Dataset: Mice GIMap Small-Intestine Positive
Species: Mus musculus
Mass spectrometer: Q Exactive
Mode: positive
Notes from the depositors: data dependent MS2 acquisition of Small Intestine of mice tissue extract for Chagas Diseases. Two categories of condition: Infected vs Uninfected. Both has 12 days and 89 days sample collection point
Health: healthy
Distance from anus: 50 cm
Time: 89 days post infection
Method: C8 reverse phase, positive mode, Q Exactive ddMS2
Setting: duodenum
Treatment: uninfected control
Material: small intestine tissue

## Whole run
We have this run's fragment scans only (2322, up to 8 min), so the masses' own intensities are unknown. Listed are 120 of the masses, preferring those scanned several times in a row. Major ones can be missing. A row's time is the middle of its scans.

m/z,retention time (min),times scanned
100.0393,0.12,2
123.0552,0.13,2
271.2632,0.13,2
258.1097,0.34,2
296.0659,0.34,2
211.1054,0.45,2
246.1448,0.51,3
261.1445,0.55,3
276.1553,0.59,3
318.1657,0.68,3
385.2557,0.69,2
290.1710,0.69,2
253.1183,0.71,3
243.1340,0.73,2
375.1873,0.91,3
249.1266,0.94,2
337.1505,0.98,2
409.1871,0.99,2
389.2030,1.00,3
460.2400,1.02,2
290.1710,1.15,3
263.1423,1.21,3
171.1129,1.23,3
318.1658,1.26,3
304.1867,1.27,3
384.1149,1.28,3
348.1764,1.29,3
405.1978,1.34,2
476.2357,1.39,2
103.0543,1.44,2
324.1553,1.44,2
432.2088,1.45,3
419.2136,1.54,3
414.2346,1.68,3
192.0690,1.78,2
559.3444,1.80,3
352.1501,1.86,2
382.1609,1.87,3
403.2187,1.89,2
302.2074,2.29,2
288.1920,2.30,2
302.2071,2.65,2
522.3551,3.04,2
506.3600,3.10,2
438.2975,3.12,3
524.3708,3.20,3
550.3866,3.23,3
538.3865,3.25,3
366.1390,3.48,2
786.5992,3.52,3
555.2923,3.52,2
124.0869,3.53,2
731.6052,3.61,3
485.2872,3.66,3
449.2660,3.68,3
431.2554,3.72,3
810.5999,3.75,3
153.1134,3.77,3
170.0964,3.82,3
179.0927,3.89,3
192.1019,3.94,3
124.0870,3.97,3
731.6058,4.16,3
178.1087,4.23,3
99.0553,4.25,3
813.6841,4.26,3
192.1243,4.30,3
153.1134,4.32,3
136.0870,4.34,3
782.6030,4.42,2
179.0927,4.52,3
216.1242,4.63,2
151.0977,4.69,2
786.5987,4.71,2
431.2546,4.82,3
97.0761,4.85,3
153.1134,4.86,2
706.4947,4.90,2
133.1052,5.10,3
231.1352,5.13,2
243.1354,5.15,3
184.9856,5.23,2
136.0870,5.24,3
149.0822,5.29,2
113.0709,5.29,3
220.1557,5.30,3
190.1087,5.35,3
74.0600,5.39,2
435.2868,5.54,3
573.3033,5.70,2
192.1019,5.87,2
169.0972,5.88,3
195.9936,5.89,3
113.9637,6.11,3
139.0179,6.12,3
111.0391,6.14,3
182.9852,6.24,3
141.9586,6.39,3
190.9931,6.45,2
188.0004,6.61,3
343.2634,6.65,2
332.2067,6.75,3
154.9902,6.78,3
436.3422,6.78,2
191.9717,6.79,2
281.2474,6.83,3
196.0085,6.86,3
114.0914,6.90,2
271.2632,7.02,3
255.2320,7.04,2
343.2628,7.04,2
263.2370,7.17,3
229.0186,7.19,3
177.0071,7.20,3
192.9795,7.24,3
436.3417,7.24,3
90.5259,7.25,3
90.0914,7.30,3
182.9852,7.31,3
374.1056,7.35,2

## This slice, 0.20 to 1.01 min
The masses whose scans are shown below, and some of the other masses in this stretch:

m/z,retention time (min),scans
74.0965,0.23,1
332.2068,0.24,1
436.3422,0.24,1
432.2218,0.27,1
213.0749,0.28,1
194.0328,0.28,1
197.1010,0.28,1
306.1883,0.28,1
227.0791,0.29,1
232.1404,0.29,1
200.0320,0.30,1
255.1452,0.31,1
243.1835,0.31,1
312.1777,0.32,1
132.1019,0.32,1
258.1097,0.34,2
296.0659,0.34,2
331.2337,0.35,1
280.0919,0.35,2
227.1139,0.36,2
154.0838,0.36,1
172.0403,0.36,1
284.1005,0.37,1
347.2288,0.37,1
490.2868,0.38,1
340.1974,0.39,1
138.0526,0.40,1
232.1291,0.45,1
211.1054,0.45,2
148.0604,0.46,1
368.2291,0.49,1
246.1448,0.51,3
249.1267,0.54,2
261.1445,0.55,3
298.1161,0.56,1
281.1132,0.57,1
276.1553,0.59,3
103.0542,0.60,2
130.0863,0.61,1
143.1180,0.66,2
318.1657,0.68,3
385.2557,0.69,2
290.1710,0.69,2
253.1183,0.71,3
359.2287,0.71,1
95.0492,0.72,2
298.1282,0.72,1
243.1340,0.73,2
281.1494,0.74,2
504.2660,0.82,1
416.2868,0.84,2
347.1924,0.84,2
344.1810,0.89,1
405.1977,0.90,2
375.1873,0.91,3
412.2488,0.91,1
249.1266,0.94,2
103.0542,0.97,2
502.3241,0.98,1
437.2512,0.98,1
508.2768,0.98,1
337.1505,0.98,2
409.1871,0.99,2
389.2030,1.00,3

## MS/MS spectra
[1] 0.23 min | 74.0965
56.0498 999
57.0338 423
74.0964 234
Composition C4H12N+; not identified further. Some main peaks are unassigned, so the spectrum may be mixed.

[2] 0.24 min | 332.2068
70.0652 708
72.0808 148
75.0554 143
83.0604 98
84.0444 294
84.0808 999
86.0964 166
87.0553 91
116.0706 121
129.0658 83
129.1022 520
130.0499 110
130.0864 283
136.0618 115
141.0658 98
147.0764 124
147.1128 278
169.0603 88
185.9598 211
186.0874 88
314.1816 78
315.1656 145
Ion formula probably C16H30NO6+. The call may need more than this one scan.

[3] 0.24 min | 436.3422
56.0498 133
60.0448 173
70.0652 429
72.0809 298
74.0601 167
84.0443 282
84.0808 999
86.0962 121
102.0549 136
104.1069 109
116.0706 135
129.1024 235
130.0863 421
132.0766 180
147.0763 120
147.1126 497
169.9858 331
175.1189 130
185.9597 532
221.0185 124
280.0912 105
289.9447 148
Composition C26H46NO4+; not identified further. Class: Benzene and substituted derivatives. This scan alone may not settle the call.

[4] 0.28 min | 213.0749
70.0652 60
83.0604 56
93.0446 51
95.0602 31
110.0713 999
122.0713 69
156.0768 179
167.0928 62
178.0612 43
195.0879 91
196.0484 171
[M+K]+ of C6H14N4O2; a weak lead is Arginine, NC(N)=NCCCC(N)C(=O)O or something close to it. Class: Carboxylic acids and derivatives.
Structure candidates for C6H14N4O2 [M+K]+, most likely first:
- Arginine, NC(N)=NCCCC(N)C(=O)O (33%)
- not listed (67%)
Assigned peaks:
- 196.0484 C6H11KN3O2+ (NH3 lost)
- 156.0768 C6H10N3O2+
- 122.0713 C6H8N3+
- 110.0713 C5H8N3+
- 93.0446 C5H5N2+
- 83.0604 C4H7N2+
- 70.0652 C4H8N+

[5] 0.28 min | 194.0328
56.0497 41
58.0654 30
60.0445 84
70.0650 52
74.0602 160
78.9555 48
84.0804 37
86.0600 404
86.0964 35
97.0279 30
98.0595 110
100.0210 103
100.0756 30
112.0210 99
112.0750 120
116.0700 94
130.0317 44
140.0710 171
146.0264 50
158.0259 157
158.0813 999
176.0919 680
Ion formula probably C6H9KN3O2+. This ion alone may not settle the call. Some main peaks are unassigned, so the spectrum may be mixed.

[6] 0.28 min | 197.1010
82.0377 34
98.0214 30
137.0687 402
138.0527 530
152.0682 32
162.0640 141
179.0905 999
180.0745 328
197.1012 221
Comes out with scan 4, and the two masses fit one molecule, C6H14N4O2, as [M+K]+ there and [M+Na]+ here. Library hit: Arginine; C6H14N4O2; [M+Na]+; C(CCC(N)C(=O)O)NC(=N)N. Class: Organic acids and derivatives / Carboxylic acids and derivatives.
Assigned peaks:
- 197.1012 precursor
- 180.0745 C6H11N3NaO2+ (NH3 lost)
- 179.0905 C6H12N4NaO+ (H2O lost)
- 138.0527 C5H9NNaO2+ (CH5N3 lost)
- 137.0687 C5H10N2NaO+ (CH4N2O lost)

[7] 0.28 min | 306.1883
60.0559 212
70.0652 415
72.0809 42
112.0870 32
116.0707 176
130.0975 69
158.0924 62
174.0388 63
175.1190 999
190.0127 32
Small ions: 158.0924 C6H12N3O2+, 130.0975 C5H12N3O+, 70.0652 C4H8N+. Commonly read as 70.0652 (proline immonium), though other structures fit. No formula scored well. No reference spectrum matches.

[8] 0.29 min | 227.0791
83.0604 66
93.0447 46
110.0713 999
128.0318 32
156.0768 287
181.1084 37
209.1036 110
Composition C11H12N2NaO2+; not identified further. This ion alone may not settle the call.

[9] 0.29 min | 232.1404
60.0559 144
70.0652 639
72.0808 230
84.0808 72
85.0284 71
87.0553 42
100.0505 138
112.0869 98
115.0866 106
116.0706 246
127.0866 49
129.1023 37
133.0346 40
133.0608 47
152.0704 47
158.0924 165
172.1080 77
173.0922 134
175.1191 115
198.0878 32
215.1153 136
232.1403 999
[M+H]+ of C8H17N5O3; a weak lead is Gly-Arg, N=C(N)NCCCC(NC(=O)CN)C(=O)O or something close to it. Class: Carboxylic acids and derivatives.
Assigned peaks:
- 232.1403 precursor
- 175.1191 C6H15N4O2+ (C2H3NO lost)
- 173.0922 C7H13N2O3+ (CH5N3 lost)
- 172.1080 C7H14N3O2+ (CH4N2O lost)
- 158.0924 C6H12N3O2+ (C2H6N2O lost)
- 133.0608 C4H9N2O3+ (C4H9N3 lost)
- 129.1023 C6H13N2O+
- 127.0866 C6H11N2O+
- 116.0706 C5H10NO2+
- 115.0866 C5H11N2O+
- 112.0869 C5H10N3+
- 100.0505 C3H6N3O+
- 87.0553 C3H7N2O+
- 85.0284 C4H5O2+
- 84.0808 C5H10N+
- 72.0808 C4H10N+
- 70.0652 C4H8N+

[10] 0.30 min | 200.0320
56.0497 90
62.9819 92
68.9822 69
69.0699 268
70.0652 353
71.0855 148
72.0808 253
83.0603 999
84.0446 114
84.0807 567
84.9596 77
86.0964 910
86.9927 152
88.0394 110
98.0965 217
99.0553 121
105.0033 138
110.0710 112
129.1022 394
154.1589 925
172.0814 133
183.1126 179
Small ions: 88.0394 C3H6NO2+, 83.0603 C4H7N2+, 56.0497 C3H6N+. No formula scored well. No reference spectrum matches.

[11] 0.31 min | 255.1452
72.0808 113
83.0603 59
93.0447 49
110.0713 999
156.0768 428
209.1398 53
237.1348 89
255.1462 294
[M+H]+ of C11H18N4O3; probably valylhistidine, CC(C)C(N)C(=O)NC(Cc1cnc[nH]1)C(=O)O or a near isomer. Class: Carboxylic acids and derivatives.
Assigned peaks:
- 255.1462 precursor
- 237.1348 C11H17N4O2+ (H2O lost)
- 209.1398 C10H17N4O+ (CH2O2 lost)
- 156.0768 C6H10N3O2+ (C5H9NO lost)
- 110.0713 C5H8N3+
- 93.0447 C5H5N2+
- 83.0603 C4H7N2+
- 72.0808 C4H10N+

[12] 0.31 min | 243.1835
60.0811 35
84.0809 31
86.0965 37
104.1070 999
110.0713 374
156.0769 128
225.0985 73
Small ions: 156.0769 C6H10N3O2+, 110.0713 C5H8N3+, 104.1070 C5H14NO+. Commonly read as 110.0713 (histidine immonium), 104.1070 (choline), though other structures fit. No formula scored well. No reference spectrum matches.

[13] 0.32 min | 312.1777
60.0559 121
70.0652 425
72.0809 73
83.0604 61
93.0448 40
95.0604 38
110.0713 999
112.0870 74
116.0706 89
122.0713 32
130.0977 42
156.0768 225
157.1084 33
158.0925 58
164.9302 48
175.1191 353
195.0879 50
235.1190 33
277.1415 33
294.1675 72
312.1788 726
[M+H]+ of C12H21N7O3; a weak lead is arginylhistidine, N=C(N)NCCCC(N)C(=O)NC(Cc1cnc[nH]1)C(=O)O or something close to it. Class: Carboxylic acids and derivatives.
Structure candidates for C12H21N7O3 [M+H]+, most likely first:
- arginylhistidine, N=C(N)NCCCC(N)C(=O)NC(Cc1cnc[nH]1)C(=O)O (32%)
- histidylarginine, NC(N)=NCCCC(NC(=O)C(N)Cc1cnc[nH]1)C(=O)O (5%)
- not listed (63%)
Assigned peaks:
- 312.1788 precursor
- 294.1675 C12H20N7O2+ (H2O lost)
- 195.0879 C8H11N4O2+
- 175.1191 C6H15N4O2+
- 158.0925 C6H12N3O2+
- 156.0768 C6H10N3O2+
- 130.0977 C5H12N3O+
- 116.0706 C5H10NO2+
- 112.0870 C5H10N3+
- 110.0713 C5H8N3+
- 83.0604 C4H7N2+
- 72.0809 C4H10N+
- 70.0652 C4H8N+

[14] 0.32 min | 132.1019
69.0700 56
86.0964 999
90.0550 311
[M+H]+ of C6H13NO2; a weak lead is Leucine, CC(C)CC(N)C(=O)O or something close to it. Class: Carboxylic acids and derivatives.
Assigned peaks:
- 90.0550 C3H8NO2+ (C3H6 lost)
- 86.0964 C5H12N+ (CH2O2 lost)
- 69.0700 C5H9+ (CH5NO2 lost)

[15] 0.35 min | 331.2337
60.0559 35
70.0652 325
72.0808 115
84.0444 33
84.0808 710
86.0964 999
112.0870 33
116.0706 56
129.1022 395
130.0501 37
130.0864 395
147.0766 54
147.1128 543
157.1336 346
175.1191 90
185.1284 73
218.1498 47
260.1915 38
[M+H]+ of C15H30N4O4; a weak lead is alanylisoleucyllysine, CCC(C)C(NC(=O)C(C)N)C(=O)NC(CCCCN)C(=O)O or something close to it. Class: Polypeptides.
Structure candidates for C15H30N4O4 [M+H]+, most likely first:
- alanylisoleucyllysine, CCC(C)C(NC(=O)C(C)N)C(=O)NC(CCCCN)C(=O)O (8%)
- alanylleucyllysine, CC(C)CC(NC(=O)C(C)N)C(=O)NC(CCCCN)C(=O)O (6%)
- not listed (86%)
Assigned peaks:
- 218.1498 C9H20N3O3+
- 185.1284 C9H17N2O2+
- 175.1191 C6H15N4O2+
- 157.1336 C8H17N2O+
- 147.1128 C6H15N2O2+
- 147.0766 C5H11N2O3+
- 130.0864 C6H12NO2+
- 129.1022 C6H13N2O+
- 116.0706 C5H10NO2+
- 86.0964 C5H12N+
- 84.0808 C5H10N+
- 72.0808 C4H10N+
- 70.0652 C4H8N+

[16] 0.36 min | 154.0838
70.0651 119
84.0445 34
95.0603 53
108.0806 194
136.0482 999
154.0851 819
Elutes with scan 14, and the two masses fit one molecule, C6H13NO2, as [M+H]+ there and [M+Na]+ here. The ion is then C6H13NNaO2+.

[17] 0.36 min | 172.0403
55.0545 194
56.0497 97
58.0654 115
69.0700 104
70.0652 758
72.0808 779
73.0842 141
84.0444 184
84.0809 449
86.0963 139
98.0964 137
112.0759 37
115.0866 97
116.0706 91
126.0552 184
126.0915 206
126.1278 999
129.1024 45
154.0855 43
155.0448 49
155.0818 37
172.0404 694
Ion formula probably C5H11NNaO2S+.
Assigned peaks:
- 172.0404 precursor
- 116.0706 C5H10NO2+ (HNaS lost)
- 84.0809 C5H10N+ (HNaO2S lost)
- 84.0444 C4H6NO+
- 72.0808 C4H10N+ (CHNaO2S lost)
- 70.0652 C4H8N+
- 69.0700 C5H9+
- 58.0654 C3H8N+
- 56.0497 C3H6N+
- 55.0545 C4H7+

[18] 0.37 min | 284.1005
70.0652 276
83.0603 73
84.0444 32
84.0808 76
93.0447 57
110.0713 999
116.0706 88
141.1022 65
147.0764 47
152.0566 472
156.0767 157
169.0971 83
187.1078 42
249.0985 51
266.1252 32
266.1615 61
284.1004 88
Ion C10H19KN3O4+, likely [M+K]+ of C10H19N3O4; structure open. Class: Carboxylic acids and derivatives. This ion alone may not settle the call.
Assigned peaks:
- 284.1004 precursor
- 187.1078 C8H15N2O3+ (C2H4KNO lost)
- 169.0971 C8H13N2O2+
- 156.0767 C6H10N3O2+
- 147.0764 C5H11N2O3+
- 141.1022 C7H13N2O+
- 116.0706 C5H10NO2+
- 110.0713 C5H8N3+
- 93.0447 C5H5N2+
- 84.0808 C5H10N+
- 83.0603 C4H7N2+
- 70.0652 C4H8N+

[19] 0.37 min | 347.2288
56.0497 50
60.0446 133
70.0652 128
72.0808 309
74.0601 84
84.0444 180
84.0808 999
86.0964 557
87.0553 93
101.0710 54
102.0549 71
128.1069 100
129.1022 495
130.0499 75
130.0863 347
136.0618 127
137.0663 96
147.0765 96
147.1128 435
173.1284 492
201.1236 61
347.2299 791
Ion C15H31N4O5+, likely [M+H]+ of C15H30N4O5; structure open. Class: Polypeptides.
Structure candidates for C15H30N4O5 [M+H]+, most likely first:
- isoleucylseryllysine, CCC(C)C(N)C(=O)NC(CO)C(=O)NC(CCCCN)C(=O)O (13%)
- Leu-Ser-Lys, CC(C)CC(N)C(=O)NC(CO)C(=O)NC(CCCCN)C(=O)O (9%)
- serylisoleucyllysine, CCC(C)C(NC(=O)C(N)CO)C(=O)NC(CCCCN)C(=O)O (6%)
- serylleucyllysine, CC(C)CC(NC(=O)C(N)CO)C(=O)NC(CCCCN)C(=O)O (5%)
- not listed (67%)
Assigned peaks:
- 347.2299 precursor
- 201.1236 C9H17N2O3+
- 173.1284 C8H17N2O2+
- 147.1128 C6H15N2O2+
- 147.0765 C5H11N2O3+
- 130.0863 C6H12NO2+
- 130.0499 C5H8NO3+
- 129.1022 C6H13N2O+
- 128.1069 C7H14NO+
- 102.0549 C4H8NO2+
- 101.0710 C4H9N2O+
- 87.0553 C3H7N2O+
- 86.0964 C5H12N+
- 84.0808 C5H10N+
- 84.0444 C4H6NO+
- 74.0601 C3H8NO+
- 72.0808 C4H10N+
- 70.0652 C4H8N+
- 60.0446 C2H6NO+
- 56.0497 C3H6N+

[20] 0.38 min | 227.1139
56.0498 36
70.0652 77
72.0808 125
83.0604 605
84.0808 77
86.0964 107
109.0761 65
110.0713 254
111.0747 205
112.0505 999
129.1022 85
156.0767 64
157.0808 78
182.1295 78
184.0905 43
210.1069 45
Ion C9H15N4O3+, likely [M+H]+ of C9H14N4O3; structure open.
Assigned peaks:
- 156.0767 C6H10N3O2+ (C3H5NO lost)
- 129.1022 C6H13N2O+ (C3H2N2O2 lost)
- 112.0505 C4H6N3O+
- 110.0713 C5H8N3+
- 109.0761 C6H9N2+
- 86.0964 C5H12N+
- 84.0808 C5H10N+
- 83.0604 C4H7N2+
- 72.0808 C4H10N+
- 70.0652 C4H8N+

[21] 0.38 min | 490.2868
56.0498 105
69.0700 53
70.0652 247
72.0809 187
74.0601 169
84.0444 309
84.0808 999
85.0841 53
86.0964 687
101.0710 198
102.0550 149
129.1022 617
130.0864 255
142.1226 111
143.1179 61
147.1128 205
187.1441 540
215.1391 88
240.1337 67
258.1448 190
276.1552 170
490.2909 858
Small ions: 147.1128 C6H15N2O2+, 143.1179 C7H15N2O+, 142.1226 C8H16NO+, 130.0864 C6H12NO2+, 129.1022 C6H13N2O+, 102.0550 C4H8NO2+, 101.0710 C4H9N2O+, 86.0964 C5H12N+, 84.0808 C5H10N+, 84.0444 C4H6NO+, 74.0601 C3H8NO+, 72.0809 C4H10N+, 70.0652 C4H8N+, 69.0700 C5H9+, 56.0498 C3H6N+. Commonly read as 86.0964 (leucine or isoleucine immonium), 84.0808 (lysine or pipecolate immonium), 84.0444 (glutamate or glutamine fragment), though other structures fit. Ranked ion formulas (unconfirmed): C21H40N5O8+, score 0.35. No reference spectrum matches.

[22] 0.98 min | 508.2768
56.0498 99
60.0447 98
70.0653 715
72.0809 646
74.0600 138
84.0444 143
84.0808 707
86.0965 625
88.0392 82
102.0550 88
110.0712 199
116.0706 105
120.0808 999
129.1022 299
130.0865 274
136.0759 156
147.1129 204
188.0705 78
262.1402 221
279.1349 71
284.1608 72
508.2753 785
Ion formula probably C24H38N5O7+. The call may need more than this one scan.
Structure candidates for C24H37N5O7 [M+H]+, most likely first:
- CC(O)C(NC(=O)C1CCCN1C(=O)C1CCCN1C(=O)C1CCCN1)C(=O)N1CCCC1C(=O)O (in silico) (6%)
- CC(O)C(NC(=O)C1CCCN1C(=O)C1CCCN1)C(=O)N1CCCC1C(=O)N1CCCC1C(=O)O (5%)
- not listed (89%)
Assigned peaks:
- 508.2753 precursor
- 284.1608 C13H22N3O4+
- 279.1349 C14H19N2O4+
- 262.1402 C10H20N3O5+
- 188.0705 C11H10NO2+
- 147.1129 C6H15N2O2+
- 136.0759 C8H10NO+
- 130.0865 C6H12NO2+
- 129.1022 C6H13N2O+
- 120.0808 C8H10N+
- 116.0706 C5H10NO2+
- 110.0712 C5H8N3+
- 102.0550 C4H8NO2+
- 88.0392 C3H6NO2+
- 86.0965 C5H12N+
- 84.0808 C5H10N+
- 84.0444 C4H6NO+
- 74.0600 C3H8NO+
- 72.0809 C4H10N+
- 70.0653 C4H8N+
- 60.0447 C2H6NO+
- 56.0498 C3H6N+

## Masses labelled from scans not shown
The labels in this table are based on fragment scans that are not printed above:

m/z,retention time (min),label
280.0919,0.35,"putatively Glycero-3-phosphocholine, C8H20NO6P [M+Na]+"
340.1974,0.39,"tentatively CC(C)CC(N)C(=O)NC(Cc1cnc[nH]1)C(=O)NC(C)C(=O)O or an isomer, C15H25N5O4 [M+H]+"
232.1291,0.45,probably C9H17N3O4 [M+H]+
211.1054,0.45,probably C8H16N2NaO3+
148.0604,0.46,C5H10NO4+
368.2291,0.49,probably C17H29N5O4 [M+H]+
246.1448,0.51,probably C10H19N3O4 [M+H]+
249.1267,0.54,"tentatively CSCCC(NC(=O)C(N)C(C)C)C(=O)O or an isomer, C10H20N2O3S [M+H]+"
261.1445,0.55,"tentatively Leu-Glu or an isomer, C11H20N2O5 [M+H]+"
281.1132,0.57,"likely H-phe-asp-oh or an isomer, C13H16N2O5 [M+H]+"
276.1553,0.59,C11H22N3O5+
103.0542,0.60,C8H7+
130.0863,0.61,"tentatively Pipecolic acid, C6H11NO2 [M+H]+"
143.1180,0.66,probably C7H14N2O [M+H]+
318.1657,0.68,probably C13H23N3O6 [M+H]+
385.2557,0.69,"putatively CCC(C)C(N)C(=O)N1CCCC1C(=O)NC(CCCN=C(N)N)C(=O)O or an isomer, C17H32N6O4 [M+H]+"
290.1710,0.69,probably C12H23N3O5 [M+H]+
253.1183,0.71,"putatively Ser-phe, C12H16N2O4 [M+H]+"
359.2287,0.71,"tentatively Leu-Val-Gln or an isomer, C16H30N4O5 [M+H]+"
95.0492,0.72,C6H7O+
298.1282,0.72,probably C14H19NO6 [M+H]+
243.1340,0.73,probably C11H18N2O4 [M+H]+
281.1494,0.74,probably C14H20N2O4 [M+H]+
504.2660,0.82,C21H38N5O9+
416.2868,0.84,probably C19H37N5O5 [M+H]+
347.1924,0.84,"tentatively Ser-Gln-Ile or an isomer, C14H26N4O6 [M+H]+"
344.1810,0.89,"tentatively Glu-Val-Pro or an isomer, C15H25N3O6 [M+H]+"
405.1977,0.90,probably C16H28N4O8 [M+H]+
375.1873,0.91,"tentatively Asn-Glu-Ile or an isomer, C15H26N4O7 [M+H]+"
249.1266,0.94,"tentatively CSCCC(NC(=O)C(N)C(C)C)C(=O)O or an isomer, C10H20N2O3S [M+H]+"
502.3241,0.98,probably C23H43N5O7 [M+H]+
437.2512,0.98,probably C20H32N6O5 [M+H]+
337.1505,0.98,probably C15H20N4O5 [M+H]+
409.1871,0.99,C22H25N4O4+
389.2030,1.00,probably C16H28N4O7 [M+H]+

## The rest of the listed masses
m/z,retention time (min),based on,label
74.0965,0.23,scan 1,probably C4H12N+ (the spectrum may be mixed)
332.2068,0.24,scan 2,tentatively C16H30NO6+
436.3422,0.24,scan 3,probably C26H46NO4+
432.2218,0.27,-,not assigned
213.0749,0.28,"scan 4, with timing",probably [M+K]+ of the molecule that gives 197.1010 (putatively Arginine)
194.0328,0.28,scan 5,tentatively C6H9KN3O2+ (the spectrum may be mixed)
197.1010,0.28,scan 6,"putatively Arginine, C6H14N4O2 [M+Na]+"
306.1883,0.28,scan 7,not assigned
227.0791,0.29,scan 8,probably C11H12N2NaO2+
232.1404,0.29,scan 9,"tentatively Gly-Arg or an isomer, C8H17N5O3 [M+H]+"
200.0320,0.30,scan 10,not assigned
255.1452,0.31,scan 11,"likely valylhistidine or an isomer, C11H18N4O3 [M+H]+"
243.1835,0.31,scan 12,not assigned
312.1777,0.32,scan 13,"tentatively arginylhistidine or an isomer, C12H21N7O3 [M+H]+"
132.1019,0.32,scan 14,"tentatively Leucine or an isomer, C6H13NO2 [M+H]+"
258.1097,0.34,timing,probably [M+H]+ of the molecule that gives 280.0919 (putatively Glycero-3-phosphocholine)
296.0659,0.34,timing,probably [M+K]+ of the molecule that gives 280.0919 (putatively Glycero-3-phosphocholine)
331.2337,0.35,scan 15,"tentatively alanylisoleucyllysine or an isomer, C15H30N4O4 [M+H]+"
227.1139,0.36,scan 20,probably C9H14N4O3 [M+H]+
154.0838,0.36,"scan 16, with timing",probably [M+Na]+ of the molecule that gives 132.1019 (tentatively Leucine or an isomer)
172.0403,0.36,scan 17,tentatively C5H11NNaO2S+
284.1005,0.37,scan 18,probably C10H19N3O4 [M+K]+
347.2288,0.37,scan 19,probably C15H30N4O5 [M+H]+
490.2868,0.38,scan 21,not assigned
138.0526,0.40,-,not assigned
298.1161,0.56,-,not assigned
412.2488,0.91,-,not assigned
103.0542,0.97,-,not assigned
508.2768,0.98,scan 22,tentatively C24H38N5O7+

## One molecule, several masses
- At 0.28 min, 2 masses probably come from one molecule, putatively Arginine (C6H14N4O2): 197.1010 [M+Na]+ and 213.0749 [M+K]+.
- At 0.32 min, 2 masses probably come from one molecule, tentatively Leucine or an isomer (C6H13NO2): 132.1019 [M+H]+ and 154.0838 [M+Na]+.
- At 0.35 min, 3 masses probably come from one molecule, putatively Glycero-3-phosphocholine (C8H20NO6P): 280.0919 [M+Na]+, 258.1097 [M+H]+ and 296.0659 [M+K]+.